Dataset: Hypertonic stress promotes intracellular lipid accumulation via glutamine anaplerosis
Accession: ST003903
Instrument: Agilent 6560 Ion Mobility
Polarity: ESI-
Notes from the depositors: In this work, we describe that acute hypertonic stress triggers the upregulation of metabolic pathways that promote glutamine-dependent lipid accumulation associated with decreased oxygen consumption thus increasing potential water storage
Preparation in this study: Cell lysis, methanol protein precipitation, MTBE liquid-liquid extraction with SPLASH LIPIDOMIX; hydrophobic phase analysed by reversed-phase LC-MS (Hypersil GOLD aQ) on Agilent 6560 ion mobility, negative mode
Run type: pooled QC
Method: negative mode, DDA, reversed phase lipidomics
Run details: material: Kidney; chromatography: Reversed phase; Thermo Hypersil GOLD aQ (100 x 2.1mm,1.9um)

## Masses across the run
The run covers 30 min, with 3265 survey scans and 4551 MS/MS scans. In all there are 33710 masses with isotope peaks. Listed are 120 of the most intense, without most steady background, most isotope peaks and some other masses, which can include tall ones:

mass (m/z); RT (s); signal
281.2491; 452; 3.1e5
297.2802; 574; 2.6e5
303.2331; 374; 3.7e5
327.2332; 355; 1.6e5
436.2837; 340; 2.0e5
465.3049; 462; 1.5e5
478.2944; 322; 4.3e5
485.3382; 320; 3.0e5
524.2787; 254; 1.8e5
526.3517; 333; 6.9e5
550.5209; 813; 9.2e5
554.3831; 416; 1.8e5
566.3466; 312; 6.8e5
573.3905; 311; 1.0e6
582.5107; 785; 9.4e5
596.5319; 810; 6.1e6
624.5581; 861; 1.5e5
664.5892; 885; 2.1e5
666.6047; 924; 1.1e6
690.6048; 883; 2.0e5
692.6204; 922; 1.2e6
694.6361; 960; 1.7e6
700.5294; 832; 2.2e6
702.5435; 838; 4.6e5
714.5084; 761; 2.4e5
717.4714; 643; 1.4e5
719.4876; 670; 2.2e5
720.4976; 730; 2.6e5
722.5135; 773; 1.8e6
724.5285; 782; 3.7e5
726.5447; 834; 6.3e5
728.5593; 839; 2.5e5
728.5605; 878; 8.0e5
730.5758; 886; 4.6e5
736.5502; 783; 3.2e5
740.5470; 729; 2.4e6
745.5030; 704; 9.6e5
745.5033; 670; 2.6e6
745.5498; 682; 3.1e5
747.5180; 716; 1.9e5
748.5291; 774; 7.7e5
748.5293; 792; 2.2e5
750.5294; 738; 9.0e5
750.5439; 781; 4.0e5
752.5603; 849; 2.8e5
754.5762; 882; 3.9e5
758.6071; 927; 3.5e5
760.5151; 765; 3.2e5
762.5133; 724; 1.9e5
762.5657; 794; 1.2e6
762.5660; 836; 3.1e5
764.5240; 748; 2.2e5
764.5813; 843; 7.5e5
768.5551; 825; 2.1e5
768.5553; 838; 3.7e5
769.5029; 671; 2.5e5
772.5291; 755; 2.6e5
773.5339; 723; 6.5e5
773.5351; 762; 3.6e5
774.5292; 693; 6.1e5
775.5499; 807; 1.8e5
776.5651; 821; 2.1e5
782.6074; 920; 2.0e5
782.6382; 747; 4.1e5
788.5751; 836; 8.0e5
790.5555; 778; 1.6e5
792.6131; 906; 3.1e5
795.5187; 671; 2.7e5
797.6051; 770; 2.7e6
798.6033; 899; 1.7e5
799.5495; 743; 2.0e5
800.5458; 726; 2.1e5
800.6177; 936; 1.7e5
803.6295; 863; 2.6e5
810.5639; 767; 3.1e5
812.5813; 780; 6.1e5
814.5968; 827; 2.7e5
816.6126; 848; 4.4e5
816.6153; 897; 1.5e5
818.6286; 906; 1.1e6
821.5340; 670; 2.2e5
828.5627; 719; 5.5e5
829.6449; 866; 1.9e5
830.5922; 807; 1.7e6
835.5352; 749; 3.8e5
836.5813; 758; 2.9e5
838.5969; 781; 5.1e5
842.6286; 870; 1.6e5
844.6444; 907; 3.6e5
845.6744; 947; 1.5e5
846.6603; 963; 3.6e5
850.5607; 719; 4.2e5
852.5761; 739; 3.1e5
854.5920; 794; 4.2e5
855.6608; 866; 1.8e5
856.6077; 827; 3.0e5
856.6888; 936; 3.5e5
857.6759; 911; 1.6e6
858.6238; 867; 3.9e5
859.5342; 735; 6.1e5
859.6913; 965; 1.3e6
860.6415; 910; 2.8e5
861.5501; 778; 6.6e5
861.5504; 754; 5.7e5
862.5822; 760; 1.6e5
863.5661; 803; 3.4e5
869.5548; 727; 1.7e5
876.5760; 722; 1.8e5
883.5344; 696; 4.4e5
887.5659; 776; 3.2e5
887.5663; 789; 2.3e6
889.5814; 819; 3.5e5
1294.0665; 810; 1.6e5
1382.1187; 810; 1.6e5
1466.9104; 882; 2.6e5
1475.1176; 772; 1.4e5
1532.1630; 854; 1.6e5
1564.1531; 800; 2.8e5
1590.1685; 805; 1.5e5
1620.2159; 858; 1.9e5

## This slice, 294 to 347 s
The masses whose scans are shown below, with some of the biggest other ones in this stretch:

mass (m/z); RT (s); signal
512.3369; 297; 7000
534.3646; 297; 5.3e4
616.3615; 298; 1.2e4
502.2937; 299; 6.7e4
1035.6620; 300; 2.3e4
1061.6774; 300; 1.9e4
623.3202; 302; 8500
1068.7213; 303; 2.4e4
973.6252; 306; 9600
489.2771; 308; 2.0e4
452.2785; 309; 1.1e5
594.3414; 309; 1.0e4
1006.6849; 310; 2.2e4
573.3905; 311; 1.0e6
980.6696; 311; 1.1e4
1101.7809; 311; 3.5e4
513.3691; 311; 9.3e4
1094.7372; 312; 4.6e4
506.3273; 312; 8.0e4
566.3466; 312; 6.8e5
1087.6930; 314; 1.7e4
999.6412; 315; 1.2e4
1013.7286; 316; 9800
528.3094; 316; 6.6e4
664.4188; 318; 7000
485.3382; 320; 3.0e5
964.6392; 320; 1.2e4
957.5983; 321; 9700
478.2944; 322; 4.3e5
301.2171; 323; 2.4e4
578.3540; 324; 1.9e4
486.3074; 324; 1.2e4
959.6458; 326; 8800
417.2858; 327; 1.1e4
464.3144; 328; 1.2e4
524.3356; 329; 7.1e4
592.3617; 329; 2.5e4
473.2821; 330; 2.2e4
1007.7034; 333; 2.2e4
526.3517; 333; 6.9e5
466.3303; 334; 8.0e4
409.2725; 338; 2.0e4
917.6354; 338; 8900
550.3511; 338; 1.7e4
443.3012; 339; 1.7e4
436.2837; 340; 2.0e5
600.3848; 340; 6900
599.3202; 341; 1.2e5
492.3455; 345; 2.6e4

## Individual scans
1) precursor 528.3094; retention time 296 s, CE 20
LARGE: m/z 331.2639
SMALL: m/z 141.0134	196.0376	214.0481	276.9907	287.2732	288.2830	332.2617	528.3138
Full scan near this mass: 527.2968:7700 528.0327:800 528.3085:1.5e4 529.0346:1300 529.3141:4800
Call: LPE 22:4, C27H48NO7P, [M-H]-; lysophosphatidylethanolamine by its class-specific fragments.
Peaks: 196.0376 C5H11NO5P- | 214.0481 C5H13NO6P- | 287.2732 C21H35- | 331.2639 C22H35O2- | 528.3138 C27H47NO7P- (precursor)

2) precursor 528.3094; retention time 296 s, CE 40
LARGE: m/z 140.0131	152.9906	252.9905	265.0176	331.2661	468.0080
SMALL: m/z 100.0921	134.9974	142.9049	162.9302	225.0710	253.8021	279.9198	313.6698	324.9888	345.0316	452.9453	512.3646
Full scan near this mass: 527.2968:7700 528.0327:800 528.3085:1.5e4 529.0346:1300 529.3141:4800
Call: A weak lead: LPE 22:4, C27H48NO7P, [M-H]-.

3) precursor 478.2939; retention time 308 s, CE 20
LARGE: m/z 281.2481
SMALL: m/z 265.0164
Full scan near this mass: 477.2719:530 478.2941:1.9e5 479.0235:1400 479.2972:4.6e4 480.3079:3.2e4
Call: Likely formula C23H46NO7P ([M-H]-, ion C23H45NO7P-). (p = 0.81).
Peaks: 281.2481 C18H33O2-

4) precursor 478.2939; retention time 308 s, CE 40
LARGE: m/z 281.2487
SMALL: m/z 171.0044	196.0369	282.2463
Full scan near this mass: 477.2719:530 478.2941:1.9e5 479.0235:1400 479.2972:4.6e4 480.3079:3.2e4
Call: LPE 18:1, C23H46NO7P, [M-H]-; lysophosphatidylethanolamine by its class-specific fragments.
Peaks: 196.0369 C5H11NO5P- | 281.2487 C18H33O2-

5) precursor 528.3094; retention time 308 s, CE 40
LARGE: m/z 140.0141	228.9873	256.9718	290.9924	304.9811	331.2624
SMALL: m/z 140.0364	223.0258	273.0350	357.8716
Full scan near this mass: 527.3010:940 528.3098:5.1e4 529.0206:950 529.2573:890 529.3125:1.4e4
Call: A weak lead: LPE 22:4, C27H48NO7P, [M-H]-.

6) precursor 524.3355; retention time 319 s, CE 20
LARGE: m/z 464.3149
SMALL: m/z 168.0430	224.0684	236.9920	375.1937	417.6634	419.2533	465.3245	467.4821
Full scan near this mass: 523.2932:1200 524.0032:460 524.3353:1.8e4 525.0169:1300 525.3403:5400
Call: Tentative composition C25H51NO8P-. A better scan would help confirm this. (p = 0.78).
Peaks: 168.0430 C4H11NO4P- | 224.0684 C7H15NO5P- | 464.3149 C23H47NO6P-

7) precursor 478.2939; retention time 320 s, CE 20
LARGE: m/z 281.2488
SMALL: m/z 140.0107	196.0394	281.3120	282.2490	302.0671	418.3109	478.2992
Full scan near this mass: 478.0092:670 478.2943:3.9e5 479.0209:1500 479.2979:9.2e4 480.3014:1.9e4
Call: Level 3: LPE 18:1 | C23H46NO7P | [M-H]-.
Peaks: 140.0107 C2H7NO4P-

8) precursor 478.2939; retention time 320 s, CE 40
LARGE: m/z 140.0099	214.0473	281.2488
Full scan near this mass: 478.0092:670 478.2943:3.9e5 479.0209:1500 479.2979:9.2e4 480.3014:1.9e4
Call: Ion formula C23H45NO7P-; adduct and structure open.

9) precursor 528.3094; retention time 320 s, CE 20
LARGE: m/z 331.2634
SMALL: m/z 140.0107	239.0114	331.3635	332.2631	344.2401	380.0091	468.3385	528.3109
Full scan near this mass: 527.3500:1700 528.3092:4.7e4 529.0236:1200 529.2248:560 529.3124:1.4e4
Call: Lipid: LPE 22:4 (C27H48NO7P, [M-H]-).
Peaks: 239.0114 C10H8O5P- | 331.2634 C22H35O2- | 528.3109 C27H47NO7P- (precursor)

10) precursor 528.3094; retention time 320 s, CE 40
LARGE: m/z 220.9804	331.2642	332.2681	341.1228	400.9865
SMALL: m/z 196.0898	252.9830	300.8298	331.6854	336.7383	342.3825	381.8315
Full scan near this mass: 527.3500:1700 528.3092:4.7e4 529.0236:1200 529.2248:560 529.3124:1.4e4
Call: Tentative composition C27H47NO7P-. A better scan would help confirm this.

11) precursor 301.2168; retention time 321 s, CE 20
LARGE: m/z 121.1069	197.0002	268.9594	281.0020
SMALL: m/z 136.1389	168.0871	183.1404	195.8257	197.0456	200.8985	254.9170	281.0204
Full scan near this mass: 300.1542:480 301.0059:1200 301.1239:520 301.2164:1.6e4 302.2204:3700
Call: Tentative composition C20H29O2-. Much of the strong signal is not assigned to this ion.

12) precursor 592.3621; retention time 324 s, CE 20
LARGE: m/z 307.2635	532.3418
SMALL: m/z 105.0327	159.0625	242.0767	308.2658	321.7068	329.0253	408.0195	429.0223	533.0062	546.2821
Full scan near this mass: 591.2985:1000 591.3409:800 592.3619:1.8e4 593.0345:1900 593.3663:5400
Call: [M+HCOO]- of LPC 20:2, C28H54NO7P (rule-based lipid annotation).
Peaks: 307.2635 C20H35O2-

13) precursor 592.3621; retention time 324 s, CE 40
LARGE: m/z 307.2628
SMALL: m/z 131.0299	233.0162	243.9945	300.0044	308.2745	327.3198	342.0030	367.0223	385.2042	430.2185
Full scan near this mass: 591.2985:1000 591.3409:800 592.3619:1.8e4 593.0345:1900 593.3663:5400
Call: A weak lead: LPC 20:2, C28H54NO7P, [M+HCOO]-. (p = 0.52).
Peaks: 307.2628 C20H35O2- | 430.2185 C17H37NO9P-

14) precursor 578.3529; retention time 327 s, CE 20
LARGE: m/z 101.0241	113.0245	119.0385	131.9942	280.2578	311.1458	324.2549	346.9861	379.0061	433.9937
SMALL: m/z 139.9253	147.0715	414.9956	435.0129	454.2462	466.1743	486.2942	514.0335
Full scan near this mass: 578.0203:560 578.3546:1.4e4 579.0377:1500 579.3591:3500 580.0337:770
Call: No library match. No formula scored well.

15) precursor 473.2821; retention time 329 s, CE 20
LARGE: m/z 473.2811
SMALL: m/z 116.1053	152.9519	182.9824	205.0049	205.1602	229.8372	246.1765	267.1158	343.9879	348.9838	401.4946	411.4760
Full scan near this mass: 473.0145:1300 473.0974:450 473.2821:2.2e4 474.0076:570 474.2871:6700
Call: Tentative composition C28H42O4P-.

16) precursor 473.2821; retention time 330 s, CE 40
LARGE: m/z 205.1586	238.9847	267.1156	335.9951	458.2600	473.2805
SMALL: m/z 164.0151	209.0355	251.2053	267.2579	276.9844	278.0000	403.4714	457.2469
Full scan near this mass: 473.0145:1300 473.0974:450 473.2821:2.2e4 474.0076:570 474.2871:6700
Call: Tentative composition C28H42O4P-. (p = 0.61).
Candidates for C28H43O4P [M-H]-, with the chance of each: 0.34 CC(C)(C)CC(C)(C)c1ccc(OP(=O)(O)Oc2ccc(C(C)(C)CC(C)(C)C)cc2)cc1 | 0.13 bis(4-octylphenyl) hydrogen phosphate, CCCCCCCCc1ccc(OP(=O)(O)Oc2ccc(CCCCCCCC)cc2)cc1 | 0.53 none of these
Peaks: 205.1586 C14H21O- | 267.1156 C14H20O3P- | 473.2805 C28H42O4P- (precursor)

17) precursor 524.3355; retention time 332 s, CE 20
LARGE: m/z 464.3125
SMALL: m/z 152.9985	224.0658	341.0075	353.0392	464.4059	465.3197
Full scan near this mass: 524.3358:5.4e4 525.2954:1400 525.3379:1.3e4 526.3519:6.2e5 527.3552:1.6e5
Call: Tentative composition C25H51NO8P-. (p = 0.71).
Peaks: 464.3125 C23H47NO6P-

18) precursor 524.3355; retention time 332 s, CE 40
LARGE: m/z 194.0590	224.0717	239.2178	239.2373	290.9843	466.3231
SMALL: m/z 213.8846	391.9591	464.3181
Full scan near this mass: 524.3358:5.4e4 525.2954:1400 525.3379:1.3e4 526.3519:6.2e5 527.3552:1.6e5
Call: Tentative composition C25H51NO8P-.

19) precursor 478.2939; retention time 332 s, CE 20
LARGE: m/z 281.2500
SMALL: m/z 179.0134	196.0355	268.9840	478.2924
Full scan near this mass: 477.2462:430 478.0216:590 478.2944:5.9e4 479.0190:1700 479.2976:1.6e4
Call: Ion formula C23H45NO7P-; adduct and structure open. A better scan would help confirm this.

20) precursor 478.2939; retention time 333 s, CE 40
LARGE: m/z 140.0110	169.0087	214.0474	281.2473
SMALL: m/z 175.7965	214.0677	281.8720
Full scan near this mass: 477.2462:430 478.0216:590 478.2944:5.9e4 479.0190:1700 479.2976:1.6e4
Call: [M-H]- of LPE 18:1, C23H46NO7P (rule-based lipid annotation).
Peaks: 140.0110 C2H7NO4P- | 214.0474 C5H13NO6P- | 281.2473 C18H33O2-

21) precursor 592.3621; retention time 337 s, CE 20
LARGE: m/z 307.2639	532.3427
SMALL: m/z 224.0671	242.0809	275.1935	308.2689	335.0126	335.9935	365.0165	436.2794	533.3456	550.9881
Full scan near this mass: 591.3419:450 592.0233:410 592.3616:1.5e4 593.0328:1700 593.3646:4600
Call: LPC 20:2, C28H54NO7P, [M+HCOO]-; lysophosphatidylcholine by its class-specific fragments. Double-bond position and branching are not determined.
Peaks: 242.0809 C14H12NO3- | 307.2639 C20H35O2-

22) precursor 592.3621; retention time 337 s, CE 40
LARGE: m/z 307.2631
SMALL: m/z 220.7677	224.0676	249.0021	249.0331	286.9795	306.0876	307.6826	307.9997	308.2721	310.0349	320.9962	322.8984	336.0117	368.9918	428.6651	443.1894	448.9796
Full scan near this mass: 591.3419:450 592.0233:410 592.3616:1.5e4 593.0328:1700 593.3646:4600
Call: A weak lead: LPC 20:2, C28H54NO7P, [M+HCOO]-. (p = 0.52).
Peaks: 224.0676 C11H12O5-• | 307.2631 C20H35O2-

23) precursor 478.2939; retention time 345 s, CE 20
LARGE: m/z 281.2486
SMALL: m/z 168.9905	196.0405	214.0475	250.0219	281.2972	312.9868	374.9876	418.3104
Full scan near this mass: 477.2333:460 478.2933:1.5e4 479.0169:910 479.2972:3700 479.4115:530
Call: lysophosphatidylethanolamine; LPE 18:1; C23H46NO7P; [M-H]-.
Peaks: 168.9905 C3H6O6P- | 281.2486 C18H33O2-

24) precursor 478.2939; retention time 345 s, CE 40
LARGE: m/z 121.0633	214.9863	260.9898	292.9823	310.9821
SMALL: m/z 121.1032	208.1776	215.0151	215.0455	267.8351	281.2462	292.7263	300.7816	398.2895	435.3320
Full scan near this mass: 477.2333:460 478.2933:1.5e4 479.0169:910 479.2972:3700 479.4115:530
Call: Ion formula C23H45NO7P-; adduct and structure open. A better scan would help confirm this. Much of the strong signal is not assigned to this ion.

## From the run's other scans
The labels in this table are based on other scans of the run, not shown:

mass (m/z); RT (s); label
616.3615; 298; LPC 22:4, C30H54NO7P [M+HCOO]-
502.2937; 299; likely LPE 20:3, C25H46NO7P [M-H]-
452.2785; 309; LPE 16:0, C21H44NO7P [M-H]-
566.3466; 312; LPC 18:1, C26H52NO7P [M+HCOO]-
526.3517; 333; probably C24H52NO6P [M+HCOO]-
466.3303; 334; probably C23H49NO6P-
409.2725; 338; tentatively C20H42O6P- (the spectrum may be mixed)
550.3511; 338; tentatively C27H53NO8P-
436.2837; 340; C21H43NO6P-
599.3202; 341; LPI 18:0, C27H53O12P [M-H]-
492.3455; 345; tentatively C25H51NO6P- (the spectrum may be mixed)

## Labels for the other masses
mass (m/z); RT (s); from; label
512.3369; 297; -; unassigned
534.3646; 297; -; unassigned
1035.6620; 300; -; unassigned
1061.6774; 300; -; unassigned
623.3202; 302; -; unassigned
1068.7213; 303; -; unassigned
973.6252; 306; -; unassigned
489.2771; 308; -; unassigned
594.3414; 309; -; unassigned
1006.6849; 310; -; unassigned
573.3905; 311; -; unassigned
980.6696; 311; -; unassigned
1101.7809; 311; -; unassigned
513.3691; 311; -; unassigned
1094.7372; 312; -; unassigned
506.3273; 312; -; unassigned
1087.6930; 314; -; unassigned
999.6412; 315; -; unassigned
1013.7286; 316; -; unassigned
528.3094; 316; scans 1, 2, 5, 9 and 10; LPE 22:4, C27H48NO7P [M-H]-
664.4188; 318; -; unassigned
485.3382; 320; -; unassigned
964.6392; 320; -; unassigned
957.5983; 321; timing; probably [2M-H]- of the molecule that gives 478.2944 (LPE 18:1)
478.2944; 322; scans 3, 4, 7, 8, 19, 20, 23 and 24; LPE 18:1, C23H46NO7P [M-H]-
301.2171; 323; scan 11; tentatively C20H29O2- (the spectrum may be mixed)
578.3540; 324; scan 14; unassigned
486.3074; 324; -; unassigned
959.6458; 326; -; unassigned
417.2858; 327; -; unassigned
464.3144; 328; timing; probably an in-source fragment of the molecule that gives 524.3356 (tentatively C25H51NO8P-)
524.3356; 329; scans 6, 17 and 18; tentatively C25H51NO8P-
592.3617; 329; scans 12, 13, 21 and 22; LPC 20:2, C28H54NO7P [M+HCOO]-
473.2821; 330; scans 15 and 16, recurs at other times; tentatively C28H42O4P- (perhaps background, or a peak's tail)
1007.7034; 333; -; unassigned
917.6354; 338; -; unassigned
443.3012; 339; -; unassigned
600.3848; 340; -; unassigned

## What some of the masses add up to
- At 322 s, 2 masses probably come from one molecule, LPE 18:1 (C23H46NO7P): 478.2944 [M-H]- and 957.5983 [2M-H]-.